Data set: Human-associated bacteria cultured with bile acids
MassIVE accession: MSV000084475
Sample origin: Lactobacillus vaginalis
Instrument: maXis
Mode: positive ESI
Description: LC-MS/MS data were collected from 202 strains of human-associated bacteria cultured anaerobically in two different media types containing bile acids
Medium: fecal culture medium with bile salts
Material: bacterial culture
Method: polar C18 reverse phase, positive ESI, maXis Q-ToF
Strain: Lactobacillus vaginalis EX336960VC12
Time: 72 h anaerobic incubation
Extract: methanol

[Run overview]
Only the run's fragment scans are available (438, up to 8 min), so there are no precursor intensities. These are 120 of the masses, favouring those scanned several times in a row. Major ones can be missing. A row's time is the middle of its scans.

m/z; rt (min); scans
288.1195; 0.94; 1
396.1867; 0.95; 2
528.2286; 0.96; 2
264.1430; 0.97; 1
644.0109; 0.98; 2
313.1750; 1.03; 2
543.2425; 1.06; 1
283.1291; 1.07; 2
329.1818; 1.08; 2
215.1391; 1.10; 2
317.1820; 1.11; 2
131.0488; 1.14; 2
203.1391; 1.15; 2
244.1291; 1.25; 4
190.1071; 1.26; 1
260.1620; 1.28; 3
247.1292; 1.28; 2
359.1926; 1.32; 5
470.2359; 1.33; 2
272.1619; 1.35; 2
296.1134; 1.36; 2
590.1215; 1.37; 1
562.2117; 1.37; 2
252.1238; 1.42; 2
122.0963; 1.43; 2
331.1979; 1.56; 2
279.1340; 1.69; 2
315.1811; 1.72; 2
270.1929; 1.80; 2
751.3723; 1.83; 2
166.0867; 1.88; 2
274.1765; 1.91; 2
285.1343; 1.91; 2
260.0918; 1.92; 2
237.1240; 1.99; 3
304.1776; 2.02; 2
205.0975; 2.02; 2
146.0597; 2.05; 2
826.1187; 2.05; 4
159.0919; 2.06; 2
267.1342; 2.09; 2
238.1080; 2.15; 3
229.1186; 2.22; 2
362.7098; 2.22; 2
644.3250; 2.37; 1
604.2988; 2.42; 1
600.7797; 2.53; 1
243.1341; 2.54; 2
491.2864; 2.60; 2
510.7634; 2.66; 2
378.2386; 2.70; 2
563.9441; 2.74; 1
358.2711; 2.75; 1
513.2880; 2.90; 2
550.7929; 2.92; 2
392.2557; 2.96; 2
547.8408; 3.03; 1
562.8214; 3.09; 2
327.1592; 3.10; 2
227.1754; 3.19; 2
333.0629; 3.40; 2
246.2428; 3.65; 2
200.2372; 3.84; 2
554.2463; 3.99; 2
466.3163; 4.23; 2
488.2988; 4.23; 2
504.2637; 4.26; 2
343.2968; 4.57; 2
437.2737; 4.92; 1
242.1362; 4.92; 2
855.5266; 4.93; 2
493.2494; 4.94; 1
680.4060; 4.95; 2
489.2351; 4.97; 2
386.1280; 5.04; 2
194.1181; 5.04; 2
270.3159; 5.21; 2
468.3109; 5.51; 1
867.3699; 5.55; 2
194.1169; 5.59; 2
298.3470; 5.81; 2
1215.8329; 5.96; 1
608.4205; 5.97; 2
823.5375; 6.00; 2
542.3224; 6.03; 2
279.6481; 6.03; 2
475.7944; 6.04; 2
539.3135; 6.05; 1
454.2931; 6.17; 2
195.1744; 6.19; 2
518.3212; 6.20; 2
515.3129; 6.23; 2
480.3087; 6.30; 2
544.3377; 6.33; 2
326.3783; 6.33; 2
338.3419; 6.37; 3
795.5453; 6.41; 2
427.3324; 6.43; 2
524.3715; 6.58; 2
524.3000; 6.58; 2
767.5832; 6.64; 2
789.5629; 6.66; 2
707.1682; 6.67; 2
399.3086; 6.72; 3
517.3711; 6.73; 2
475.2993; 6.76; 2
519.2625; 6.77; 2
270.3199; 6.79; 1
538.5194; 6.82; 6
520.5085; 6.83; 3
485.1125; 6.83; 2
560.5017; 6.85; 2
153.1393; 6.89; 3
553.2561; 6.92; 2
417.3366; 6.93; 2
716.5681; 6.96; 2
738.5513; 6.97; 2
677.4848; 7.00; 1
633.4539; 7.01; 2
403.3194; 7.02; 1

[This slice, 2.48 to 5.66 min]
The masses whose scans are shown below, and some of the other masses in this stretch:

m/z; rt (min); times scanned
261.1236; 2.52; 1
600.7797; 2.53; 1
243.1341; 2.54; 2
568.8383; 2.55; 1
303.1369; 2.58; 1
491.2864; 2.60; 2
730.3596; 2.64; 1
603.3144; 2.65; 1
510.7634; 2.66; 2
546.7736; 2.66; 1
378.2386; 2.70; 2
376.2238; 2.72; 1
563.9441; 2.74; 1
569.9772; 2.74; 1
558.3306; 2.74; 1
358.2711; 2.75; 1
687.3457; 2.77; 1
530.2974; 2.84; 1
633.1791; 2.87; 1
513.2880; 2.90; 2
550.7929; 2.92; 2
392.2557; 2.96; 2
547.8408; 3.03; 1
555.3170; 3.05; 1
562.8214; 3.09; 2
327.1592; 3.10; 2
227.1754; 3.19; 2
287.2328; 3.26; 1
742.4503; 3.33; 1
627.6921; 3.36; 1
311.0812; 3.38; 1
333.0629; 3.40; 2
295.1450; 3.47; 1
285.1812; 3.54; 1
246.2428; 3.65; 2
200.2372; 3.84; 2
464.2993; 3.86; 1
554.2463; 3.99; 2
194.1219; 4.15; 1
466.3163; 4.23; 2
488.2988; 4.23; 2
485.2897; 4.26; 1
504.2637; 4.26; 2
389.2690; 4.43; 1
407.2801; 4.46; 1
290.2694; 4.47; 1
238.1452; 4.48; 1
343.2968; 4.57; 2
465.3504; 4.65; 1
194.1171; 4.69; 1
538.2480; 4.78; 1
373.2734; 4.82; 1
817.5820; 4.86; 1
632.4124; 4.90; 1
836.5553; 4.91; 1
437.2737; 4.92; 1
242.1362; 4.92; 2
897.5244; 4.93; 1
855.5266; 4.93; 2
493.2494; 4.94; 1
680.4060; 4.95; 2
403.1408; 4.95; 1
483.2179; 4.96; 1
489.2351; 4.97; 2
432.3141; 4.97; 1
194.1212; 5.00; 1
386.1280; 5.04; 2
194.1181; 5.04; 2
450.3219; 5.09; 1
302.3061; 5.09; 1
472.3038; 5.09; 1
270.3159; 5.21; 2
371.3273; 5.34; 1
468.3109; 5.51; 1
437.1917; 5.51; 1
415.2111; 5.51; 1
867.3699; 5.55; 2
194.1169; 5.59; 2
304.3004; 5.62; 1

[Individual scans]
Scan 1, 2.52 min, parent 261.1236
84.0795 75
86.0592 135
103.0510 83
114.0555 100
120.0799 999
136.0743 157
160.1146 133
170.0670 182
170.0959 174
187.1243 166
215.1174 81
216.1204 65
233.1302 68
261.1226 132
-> Ion C14H17N2O3+, likely [M+H]+ of C14H16N2O3; structure open. This scan alone may not settle the call. Confidence 0.73.
Peak assignments:
  84.0795 C5H10N+
  86.0592 C4H8NO+
  114.0555 C5H8NO2+
  120.0799 C8H10N+
  136.0743 C8H10NO+
  170.0959 C12H12N+
  215.1174 C13H15N2O+
  261.1226 C14H17N2O3+ (precursor)

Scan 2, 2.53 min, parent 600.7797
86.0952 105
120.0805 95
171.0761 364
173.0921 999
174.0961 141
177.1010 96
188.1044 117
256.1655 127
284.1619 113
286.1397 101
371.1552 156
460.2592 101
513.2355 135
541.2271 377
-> Low-mass fragments fit 171.0761 C7H11N2O3+, 120.0805 C8H10N+. No formula scored well. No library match.

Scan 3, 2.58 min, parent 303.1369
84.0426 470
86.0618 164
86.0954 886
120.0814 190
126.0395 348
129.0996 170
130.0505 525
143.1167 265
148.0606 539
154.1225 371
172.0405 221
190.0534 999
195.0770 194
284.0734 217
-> Best ion formula, uncertain: C13H23N2O4S+. This scan alone may not settle the call. Confidence 0.75.
Peak assignments:
  86.0954 C5H12N+
  143.1167 C7H15N2O+
  148.0606 C5H10NO4+
  154.1225 C9H16NO+
  190.0534 C7H12NO3S+

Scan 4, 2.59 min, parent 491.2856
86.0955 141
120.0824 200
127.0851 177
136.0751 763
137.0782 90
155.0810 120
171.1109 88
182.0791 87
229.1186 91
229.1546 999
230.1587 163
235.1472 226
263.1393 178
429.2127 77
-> Best ion formula, uncertain: C25H39N4O6+. Confidence 0.52.
Peak assignments:
  86.0955 C5H12N+
  136.0751 C8H10NO+
  155.0810 C7H11N2O2+
  229.1546 C11H21N2O3+
  235.1472 C18H19+
  429.2127 C22H29N4O5+
Candidates for C25H38N4O6 [M+H]+, with the chance of each:
  tyrosyl-l-valyl-l-prolyl-l-leucine, CC(C)CC(NC(=O)C1CCCN1C(=O)C(NC(=O)C(N)Cc1ccc(O)cc1)C(C)C)C(=O)O (0.34)
  other (0.66)

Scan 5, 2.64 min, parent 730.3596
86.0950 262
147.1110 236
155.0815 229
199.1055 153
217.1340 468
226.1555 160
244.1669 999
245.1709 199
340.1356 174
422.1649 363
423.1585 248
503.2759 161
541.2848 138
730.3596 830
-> Low-mass fragments fit 155.0815 C7H11N2O2+. No formula scored well. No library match.

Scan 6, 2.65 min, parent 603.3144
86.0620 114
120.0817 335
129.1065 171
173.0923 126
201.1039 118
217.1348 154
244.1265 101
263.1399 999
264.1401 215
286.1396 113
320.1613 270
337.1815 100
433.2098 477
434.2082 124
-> Ion C29H43N6O8+, likely [M+H]+ of C29H42N6O8; structure open. Confidence 0.92. Class: Carboxylic acids and derivatives. This scan alone may not settle the call.
Peak assignments:
  173.0923 C7H13N2O3+
  244.1265 C8H16N6O3+•
  263.1399 C17H17N3+•
  286.1396 C12H20N3O5+
  337.1815 C11H25N6O6+
  433.2098 C26H29N2O4+

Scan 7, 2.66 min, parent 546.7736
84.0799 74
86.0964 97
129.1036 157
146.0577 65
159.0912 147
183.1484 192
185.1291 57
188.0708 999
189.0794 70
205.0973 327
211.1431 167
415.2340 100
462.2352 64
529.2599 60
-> Low-mass fragments fit 159.0912 C10H11N2+, 86.0964 C5H12N+, 84.0799 C5H10N+. No formula scored well. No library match.

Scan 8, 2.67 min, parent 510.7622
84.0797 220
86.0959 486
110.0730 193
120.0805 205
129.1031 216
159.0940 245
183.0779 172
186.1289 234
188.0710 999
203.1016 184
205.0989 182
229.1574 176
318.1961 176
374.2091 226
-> Low-mass fragments fit 120.0805 C8H10N+, 86.0959 C5H12N+. Commonly read as 120.0805 (phenylalanine immonium), 86.0959 (leucine or isoleucine immonium), though other structures fit. No formula scored well. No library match.

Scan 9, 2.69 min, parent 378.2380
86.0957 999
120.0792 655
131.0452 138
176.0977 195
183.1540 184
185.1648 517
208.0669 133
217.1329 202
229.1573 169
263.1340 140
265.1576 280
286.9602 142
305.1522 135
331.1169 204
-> The ion is C20H32N3O4+. This scan alone may not settle the call.

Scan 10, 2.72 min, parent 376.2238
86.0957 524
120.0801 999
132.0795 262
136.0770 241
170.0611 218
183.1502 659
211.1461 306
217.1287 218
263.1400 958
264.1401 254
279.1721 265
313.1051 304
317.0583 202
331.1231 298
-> Ion C20H30N3O4+, likely [M+H]+ of C20H29N3O4; structure open.

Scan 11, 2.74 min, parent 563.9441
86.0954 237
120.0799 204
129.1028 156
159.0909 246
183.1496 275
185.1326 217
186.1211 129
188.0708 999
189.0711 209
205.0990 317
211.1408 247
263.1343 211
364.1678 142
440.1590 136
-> Low-mass fragments fit 159.0909 C10H11N2+, 120.0799 C8H10N+. Commonly read as 159.0909 (tryptophan immonium), 120.0799 (phenylalanine immonium), though other structures fit. No formula scored well. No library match.

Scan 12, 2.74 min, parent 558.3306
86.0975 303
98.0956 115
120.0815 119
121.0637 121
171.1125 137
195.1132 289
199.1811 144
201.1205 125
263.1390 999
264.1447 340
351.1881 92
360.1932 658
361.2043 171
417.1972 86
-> Ion C29H44N5O6+, likely [M+H]+ of C29H43N5O6; structure open. This scan alone may not settle the call. Confidence 0.87.
Peak assignments:
  98.0956 C6H12N+
  121.0637 C8H9O+
  171.1125 C8H15N2O2+
  263.1390 C14H19N2O3+
  360.1932 C21H28O5+•
Candidates for C29H43N5O6 [M+H]+, with the chance of each:
  CC(C)C(N)C(=O)NC(C(=O)N1CCCC1C(=O)N1CCCC1C(=O)NC(Cc1ccccc1)C(=O)O)C(C)C (0.36)
  other (0.64)

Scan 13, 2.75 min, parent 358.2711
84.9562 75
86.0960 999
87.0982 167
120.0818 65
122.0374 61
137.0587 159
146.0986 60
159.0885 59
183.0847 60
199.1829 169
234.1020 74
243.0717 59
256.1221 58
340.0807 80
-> Best ion formula, uncertain: C18H36N3O4+. Confidence 0.56.
Peak assignments:
  86.0960 C5H12N+
  137.0587 C8H9O2+
Candidates for C18H35N3O4 [M+H]+, with the chance of each:
  Leu-leu-leu, CC(C)CC(N)C(=O)NC(CC(C)C)C(=O)NC(CC(C)C)C(=O)O (0.23)
  Ile-Ile-Ile, CCC(C)C(N)C(=O)NC(C(=O)NC(C(=O)O)C(C)CC)C(C)CC (0.04)
  other (0.73)

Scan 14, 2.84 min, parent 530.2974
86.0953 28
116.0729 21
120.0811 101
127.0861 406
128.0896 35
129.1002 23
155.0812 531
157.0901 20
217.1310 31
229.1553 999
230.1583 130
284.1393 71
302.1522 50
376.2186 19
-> Ion C27H40N5O6+, likely [M+H]+ of C27H39N5O6; structure open.

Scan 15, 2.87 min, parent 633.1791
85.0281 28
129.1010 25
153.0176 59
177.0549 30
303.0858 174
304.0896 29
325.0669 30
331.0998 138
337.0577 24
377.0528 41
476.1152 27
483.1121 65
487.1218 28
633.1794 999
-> Low-mass fragments fit 85.0281 C4H5O2+. No formula scored well. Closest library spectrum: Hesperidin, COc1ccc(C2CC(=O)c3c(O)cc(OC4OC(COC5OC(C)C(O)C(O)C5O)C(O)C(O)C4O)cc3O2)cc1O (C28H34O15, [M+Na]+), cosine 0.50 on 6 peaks; too weak to name it.

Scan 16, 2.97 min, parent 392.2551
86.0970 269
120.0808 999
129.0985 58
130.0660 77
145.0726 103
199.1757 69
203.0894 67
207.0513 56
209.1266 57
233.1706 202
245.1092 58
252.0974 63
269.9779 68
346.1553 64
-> Ion C21H34N3O4+, likely [M+H]+ of C21H33N3O4; structure open. Confidence 0.80.
Peak assignments:
  86.0970 C5H12N+
  120.0808 C8H10N+
  252.0974 C11H14N3O4+
Candidates for C21H33N3O4 [M+H]+, with the chance of each:
  Phe-Ile-Leu, CCC(C)C(NC(=O)C(N)Cc1ccccc1)C(=O)NC(CC(C)C)C(=O)O (0.16)
  Leu-Phe-Leu, CC(C)CC(N)C(=O)NC(Cc1ccccc1)C(=O)NC(CC(C)C)C(=O)O (0.10)
  Phe-Ile-Ile, CCC(C)C(NC(=O)C(NC(=O)C(N)Cc1ccccc1)C(C)CC)C(=O)O (0.10)
  Leu-Leu-Phe, CC(C)CC(N)C(=O)NC(CC(C)C)C(=O)NC(Cc1ccccc1)C(=O)O (0.08)
  Phe-Leu-Ile, CCC(C)C(NC(=O)C(CC(C)C)NC(=O)C(N)Cc1ccccc1)C(=O)O (0.05)
  other (0.51)

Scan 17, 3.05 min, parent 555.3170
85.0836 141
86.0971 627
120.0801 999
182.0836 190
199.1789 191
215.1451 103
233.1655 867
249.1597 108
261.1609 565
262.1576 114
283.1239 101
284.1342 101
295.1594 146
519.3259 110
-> Best ion formula, uncertain: C30H43N4O6+. Confidence 0.66.
Peak assignments:
  86.0971 C5H12N+
  120.0801 C8H10N+
  182.0836 C12H10N2+•
  199.1789 C11H23N2O+
  249.1597 C14H21N2O2+
  262.1576 C19H20N+
  295.1594 C10H23N4O6+

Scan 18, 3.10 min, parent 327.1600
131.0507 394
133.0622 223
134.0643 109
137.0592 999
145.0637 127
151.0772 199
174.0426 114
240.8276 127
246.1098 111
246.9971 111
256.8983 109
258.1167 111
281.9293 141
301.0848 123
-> The ion is C20H23O4+. Much of the strong signal is not assigned to this ion.

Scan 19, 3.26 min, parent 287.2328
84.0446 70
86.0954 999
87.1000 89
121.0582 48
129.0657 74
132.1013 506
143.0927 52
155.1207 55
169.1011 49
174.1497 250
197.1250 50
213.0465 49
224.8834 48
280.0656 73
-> Best ion formula, uncertain: C15H31N2O3+. Confidence 0.67.
Peak assignments:
  84.0446 C4H6NO+
  86.0954 C5H12N+
  129.0657 C5H9N2O2+
  132.1013 C6H14NO2+
Candidates for C15H30N2O3 [M+H]+, with the chance of each:
  CCC(C)C(NC(=O)NC(C)CCCC(C)C)C(=O)O (0.21)
  4-methyl-2-(octan-2-ylcarbamoylamino)pentanoic acid, CCCCCCC(C)NC(=O)NC(CC(C)C)C(=O)O (0.11)
  CC(C)CCCC(C)NC(=O)NC(CC(C)C)C(=O)O (0.05)
  2-(6-methylheptan-2-ylcarbamoylamino)hexanoic acid, CCCCC(NC(=O)NC(C)CCCC(C)C)C(=O)O (0.04)
  4-methyl-2-(octylcarbamoylamino)pentanoic acid, CCCCCCCCNC(=O)NC(CC(C)C)C(=O)O (0.03)
  other (0.56)

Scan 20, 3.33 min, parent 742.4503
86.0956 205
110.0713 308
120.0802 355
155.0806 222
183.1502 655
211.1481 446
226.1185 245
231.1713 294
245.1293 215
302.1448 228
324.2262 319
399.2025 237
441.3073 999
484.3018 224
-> Best ion formula, uncertain: C38H60N7O8+. Confidence 0.80.
Peak assignments:
  86.0956 C5H12N+
  110.0713 C5H8N3+
  120.0802 C8H10N+
  155.0806 C7H11N2O2+
  211.1481 C16H19+
  226.1185 C10H16N3O3+
  231.1713 C14H21N3+•
  302.1448 C11H20N5O5+
  324.2262 C17H30N3O3+
Candidates for C38H59N7O8 [M+H]+, with the chance of each:
  CCC(C)C(NC(=O)C(NC(=O)C1CCCN1C(=O)C(Cc1ccccc1)NC(=O)C1CCCN1C(=O)CN)C(C)CC)C(=O)NC(C(=O)O)C(C)C (0.23)
  CCC(C)C(NC(=O)C1CCCN1C(=O)C(Cc1ccccc1)NC(=O)C1CCCN1C(=O)CN)C(=O)NC(CC(C)C)C(=O)NC(C(=O)O)C(C)C (0.14)
  other (0.63)

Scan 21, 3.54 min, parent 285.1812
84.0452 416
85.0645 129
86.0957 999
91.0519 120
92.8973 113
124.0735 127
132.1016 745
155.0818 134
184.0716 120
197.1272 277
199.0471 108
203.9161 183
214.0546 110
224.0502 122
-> Best ion formula, uncertain: C14H25N2O4+. Confidence 0.65. Class: Carboxylic acids and derivatives.
Peak assignments:
  85.0645 C5H9O+
  86.0957 C5H12N+
  132.1016 C6H14NO2+
  155.0818 C7H11N2O2+
  197.1272 C10H17N2O2+

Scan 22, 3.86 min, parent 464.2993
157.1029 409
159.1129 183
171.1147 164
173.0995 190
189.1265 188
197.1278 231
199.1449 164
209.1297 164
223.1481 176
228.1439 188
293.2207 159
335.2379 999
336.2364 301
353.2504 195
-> The ion is C26H42NO6+. This scan alone may not settle the call.

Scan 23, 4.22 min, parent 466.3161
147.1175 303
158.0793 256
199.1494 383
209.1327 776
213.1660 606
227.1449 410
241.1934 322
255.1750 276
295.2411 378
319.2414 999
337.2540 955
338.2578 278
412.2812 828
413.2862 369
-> The ion is C26H44NO6+. This scan alone may not settle the call.

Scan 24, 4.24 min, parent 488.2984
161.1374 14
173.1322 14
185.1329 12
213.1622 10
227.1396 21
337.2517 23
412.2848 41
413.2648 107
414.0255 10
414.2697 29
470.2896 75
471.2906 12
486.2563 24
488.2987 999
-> [M+Na]+ of C26H43NO6; a weak lead is glycocholic acid, CC(CCC(=O)NCC(=O)O)C1CCC2C3C(O)CC4CC(O)CCC4(C)C3CC(O)C12C or something close to it. Confidence 0.65. Class: Steroids and steroid derivatives.
Peak assignments:
  173.1322 C13H17+
  213.1622 C16H21+
  227.1396 C14H20NaO+
  337.2517 C24H33O+
  412.2848 C26H38NO3+
  413.2648 C24H38NaO4+
  488.2987 C26H43NNaO6+ (precursor)

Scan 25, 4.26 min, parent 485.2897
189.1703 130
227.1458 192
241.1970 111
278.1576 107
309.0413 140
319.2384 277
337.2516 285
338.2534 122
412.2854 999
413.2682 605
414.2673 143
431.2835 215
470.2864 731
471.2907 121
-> Best ion formula, uncertain: C27H42NaO6+. This scan alone may not settle the call.

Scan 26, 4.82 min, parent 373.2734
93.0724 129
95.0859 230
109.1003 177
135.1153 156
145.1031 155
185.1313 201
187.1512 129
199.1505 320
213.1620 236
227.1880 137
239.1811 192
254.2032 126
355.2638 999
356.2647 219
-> The ion is C24H37O3+.

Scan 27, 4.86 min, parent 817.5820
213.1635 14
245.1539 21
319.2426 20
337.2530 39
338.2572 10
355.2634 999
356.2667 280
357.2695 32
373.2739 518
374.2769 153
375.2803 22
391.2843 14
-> The ion is C48H81O10+.

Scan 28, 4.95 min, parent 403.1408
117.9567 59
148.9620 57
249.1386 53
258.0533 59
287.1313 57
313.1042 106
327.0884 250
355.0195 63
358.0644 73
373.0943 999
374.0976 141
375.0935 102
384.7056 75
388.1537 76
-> The ion is C21H23O8+. This scan alone may not settle the call.

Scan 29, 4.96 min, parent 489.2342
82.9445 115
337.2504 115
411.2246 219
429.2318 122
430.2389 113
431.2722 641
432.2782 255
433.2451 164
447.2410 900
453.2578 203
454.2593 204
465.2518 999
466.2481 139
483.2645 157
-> No formula scored well. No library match.

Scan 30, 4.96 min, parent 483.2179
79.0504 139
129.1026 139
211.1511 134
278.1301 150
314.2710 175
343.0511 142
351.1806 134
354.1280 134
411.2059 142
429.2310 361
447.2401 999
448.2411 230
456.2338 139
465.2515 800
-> Losses from the precursor: HCl to 447.2401. No formula scored well. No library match.

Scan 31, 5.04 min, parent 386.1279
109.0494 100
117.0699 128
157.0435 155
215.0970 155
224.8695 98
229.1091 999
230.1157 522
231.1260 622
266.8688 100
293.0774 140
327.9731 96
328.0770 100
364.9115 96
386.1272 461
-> Ion C18H20N5O3S+, likely [M+H]+ of C18H19N5O3S; structure open. This scan alone may not settle the call. Confidence 0.92.
Peak assignments:
  117.0699 C9H9+
  229.1091 C14H15NO2+•
  230.1157 C12H14N4O+•
  293.0774 C16H11N3O3+•
  386.1272 C18H20N5O3S+ (precursor)

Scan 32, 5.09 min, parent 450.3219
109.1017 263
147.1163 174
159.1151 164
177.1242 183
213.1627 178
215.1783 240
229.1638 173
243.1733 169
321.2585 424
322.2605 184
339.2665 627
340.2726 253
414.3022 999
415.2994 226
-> The ion is C26H44NO5+.

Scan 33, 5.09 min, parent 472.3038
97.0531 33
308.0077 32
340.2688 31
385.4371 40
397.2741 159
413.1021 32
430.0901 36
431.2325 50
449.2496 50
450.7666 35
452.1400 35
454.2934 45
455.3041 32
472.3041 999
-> Best ion formula, uncertain: C26H43NNaO5+.

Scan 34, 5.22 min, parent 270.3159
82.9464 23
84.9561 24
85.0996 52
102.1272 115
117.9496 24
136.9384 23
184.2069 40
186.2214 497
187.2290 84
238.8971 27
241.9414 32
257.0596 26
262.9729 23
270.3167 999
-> Low-mass fragments fit 102.1272 C6H16N+. Tentative formulas, best first: C18H40N+ 0.27. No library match.

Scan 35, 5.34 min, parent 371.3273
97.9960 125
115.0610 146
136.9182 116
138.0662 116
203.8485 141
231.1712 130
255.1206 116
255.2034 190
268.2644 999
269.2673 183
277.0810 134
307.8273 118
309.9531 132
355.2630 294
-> Best ion formula, uncertain: C21H43N2O3+. This scan alone may not settle the call. Much of the strong signal is not assigned to this ion.

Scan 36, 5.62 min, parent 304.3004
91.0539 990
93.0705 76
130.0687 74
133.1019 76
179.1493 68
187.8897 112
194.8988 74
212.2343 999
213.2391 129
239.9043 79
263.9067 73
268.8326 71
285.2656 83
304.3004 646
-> The ion is C21H38N+. This scan alone may not settle the call.

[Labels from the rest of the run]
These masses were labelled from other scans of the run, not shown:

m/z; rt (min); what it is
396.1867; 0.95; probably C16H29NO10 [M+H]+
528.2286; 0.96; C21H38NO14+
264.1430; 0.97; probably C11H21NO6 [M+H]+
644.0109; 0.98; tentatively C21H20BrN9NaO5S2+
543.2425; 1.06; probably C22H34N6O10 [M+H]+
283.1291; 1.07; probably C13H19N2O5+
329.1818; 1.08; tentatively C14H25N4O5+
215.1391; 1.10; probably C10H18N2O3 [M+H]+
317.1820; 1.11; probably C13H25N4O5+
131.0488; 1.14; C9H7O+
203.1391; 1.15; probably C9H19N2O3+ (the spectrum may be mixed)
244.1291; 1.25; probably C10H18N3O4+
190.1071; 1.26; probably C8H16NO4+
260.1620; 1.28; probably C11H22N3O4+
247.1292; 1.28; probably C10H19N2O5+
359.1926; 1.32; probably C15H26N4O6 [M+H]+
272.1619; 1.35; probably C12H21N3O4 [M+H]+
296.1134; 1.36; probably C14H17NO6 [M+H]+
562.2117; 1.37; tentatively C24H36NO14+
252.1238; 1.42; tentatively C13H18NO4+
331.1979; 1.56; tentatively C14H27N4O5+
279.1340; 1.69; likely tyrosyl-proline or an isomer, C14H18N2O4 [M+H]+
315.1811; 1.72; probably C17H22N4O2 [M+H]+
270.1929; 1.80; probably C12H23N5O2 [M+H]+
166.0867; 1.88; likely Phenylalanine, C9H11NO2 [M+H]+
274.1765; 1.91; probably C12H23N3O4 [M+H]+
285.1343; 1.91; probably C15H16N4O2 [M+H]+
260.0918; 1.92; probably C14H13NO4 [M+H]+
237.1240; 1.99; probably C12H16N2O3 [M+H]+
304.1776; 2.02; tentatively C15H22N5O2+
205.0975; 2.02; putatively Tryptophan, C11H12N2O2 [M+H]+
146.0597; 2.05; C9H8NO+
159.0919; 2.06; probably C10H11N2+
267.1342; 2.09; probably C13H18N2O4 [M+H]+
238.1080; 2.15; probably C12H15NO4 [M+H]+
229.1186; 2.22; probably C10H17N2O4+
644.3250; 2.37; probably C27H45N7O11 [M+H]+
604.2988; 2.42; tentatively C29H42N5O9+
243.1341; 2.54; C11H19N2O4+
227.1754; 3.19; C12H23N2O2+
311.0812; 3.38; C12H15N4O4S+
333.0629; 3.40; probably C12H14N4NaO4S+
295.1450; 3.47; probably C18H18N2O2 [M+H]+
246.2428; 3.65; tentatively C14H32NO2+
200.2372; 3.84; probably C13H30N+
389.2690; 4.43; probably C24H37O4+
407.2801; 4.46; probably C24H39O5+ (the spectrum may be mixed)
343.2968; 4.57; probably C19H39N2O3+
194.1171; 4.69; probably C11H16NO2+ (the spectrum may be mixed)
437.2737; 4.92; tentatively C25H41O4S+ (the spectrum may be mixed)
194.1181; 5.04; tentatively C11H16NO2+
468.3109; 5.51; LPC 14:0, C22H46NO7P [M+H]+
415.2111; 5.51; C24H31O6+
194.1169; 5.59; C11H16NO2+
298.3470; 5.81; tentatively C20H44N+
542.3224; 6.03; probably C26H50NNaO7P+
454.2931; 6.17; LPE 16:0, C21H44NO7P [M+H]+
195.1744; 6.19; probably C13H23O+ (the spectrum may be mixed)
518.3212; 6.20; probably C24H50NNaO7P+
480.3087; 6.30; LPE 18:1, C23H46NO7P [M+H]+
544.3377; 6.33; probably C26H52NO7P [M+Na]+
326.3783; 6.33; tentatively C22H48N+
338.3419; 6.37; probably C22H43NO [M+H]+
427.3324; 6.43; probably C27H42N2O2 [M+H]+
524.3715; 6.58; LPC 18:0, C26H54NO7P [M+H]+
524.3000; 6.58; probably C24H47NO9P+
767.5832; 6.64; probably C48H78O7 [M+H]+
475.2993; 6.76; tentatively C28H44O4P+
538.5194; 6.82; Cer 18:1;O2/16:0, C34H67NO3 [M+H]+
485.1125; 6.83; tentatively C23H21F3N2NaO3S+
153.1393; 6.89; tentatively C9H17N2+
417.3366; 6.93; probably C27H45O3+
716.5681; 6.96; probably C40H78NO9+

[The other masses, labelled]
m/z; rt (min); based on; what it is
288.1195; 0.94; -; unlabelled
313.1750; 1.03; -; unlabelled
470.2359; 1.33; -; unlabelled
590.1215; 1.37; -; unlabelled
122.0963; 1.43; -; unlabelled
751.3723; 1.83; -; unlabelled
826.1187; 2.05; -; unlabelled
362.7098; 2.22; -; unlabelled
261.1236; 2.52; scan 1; probably C14H16N2O3 [M+H]+
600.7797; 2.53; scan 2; unlabelled
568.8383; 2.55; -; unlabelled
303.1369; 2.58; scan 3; tentatively C13H23N2O4S+
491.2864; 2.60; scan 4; tentatively C25H39N4O6+
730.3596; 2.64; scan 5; unlabelled
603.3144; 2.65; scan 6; probably C29H42N6O8 [M+H]+
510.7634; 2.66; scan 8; unlabelled
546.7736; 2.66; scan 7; unlabelled
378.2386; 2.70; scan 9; probably C20H32N3O4+
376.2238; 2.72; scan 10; probably C20H29N3O4 [M+H]+
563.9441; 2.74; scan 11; unlabelled
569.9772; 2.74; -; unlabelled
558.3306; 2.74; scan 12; probably C29H43N5O6 [M+H]+
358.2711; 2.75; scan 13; tentatively C18H36N3O4+
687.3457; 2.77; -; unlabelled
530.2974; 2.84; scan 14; probably C27H39N5O6 [M+H]+
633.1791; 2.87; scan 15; unlabelled
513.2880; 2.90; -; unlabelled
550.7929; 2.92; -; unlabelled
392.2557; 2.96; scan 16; probably C21H33N3O4 [M+H]+
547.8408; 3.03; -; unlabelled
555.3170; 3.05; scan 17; tentatively C30H43N4O6+
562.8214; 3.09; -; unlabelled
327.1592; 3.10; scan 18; probably C20H23O4+ (the spectrum may be mixed)
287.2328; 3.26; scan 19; tentatively C15H31N2O3+
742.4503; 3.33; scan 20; tentatively C38H60N7O8+
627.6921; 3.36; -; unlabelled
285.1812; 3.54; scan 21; tentatively C14H25N2O4+
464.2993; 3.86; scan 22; probably C26H42NO6+
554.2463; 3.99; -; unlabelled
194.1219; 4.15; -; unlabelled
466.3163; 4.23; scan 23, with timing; probably [M+H]+ of the molecule that gives 488.2988 (tentatively glycocholic acid or an isomer)
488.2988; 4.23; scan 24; tentatively glycocholic acid or an isomer, C26H43NO6 [M+Na]+
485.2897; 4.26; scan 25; tentatively C27H42NaO6+
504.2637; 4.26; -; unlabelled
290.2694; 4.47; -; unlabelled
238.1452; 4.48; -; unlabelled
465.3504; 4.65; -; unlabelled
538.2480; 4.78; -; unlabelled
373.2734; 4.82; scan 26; probably C24H37O3+
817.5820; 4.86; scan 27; probably C48H81O10+
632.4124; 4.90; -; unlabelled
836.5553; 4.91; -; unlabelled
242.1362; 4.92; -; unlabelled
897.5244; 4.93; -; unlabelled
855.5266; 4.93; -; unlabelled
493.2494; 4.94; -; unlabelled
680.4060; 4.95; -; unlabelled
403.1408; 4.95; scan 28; probably C21H23O8+
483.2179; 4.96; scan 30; unlabelled
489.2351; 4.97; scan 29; unlabelled
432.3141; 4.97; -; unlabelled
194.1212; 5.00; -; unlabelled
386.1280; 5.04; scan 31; probably C18H19N5O3S [M+H]+
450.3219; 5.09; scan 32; probably C26H44NO5+
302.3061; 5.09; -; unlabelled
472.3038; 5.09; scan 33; tentatively C26H43NNaO5+
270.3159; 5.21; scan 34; unlabelled
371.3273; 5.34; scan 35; tentatively C21H43N2O3+ (the spectrum may be mixed)
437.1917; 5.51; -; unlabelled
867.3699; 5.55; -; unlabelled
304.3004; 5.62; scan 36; probably C21H38N+
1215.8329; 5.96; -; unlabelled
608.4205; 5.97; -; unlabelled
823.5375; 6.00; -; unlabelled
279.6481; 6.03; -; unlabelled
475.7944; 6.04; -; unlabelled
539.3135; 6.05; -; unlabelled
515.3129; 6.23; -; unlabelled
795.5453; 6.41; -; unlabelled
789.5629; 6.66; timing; probably [M+Na]+ of the molecule that gives 767.5832 (C48H78O7)
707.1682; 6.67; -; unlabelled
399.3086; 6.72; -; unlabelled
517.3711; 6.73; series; likely an ethoxylated polymer, one of a series 44.026 Da apart in neutral mass
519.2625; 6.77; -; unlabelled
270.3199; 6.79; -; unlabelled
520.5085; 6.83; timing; probably [M+H-H2O]+ of the molecule that gives 538.5194 (Cer 18:1;O2/16:0)
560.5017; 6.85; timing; probably [M+Na]+ of the molecule that gives 538.5194 (Cer 18:1;O2/16:0)
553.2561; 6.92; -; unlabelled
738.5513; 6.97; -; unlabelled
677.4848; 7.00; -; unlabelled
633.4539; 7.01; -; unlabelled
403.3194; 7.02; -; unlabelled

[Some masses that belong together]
- At 4.23 min, 2 masses probably come from one molecule, tentatively glycocholic acid or an isomer (C26H43NO6): 488.2988 [M+Na]+ and 466.3163 [M+H]+.
- At 6.64 min, 2 masses probably come from one molecule, C48H78O7: 767.5832 [M+H]+ and 789.5629 [M+Na]+.
- At 6.82 min, 3 masses probably come from one molecule, Cer 18:1;O2/16:0 (C34H67NO3): 538.5194 [M+H]+, 560.5017 [M+Na]+ and 520.5085 [M+H-H2O]+.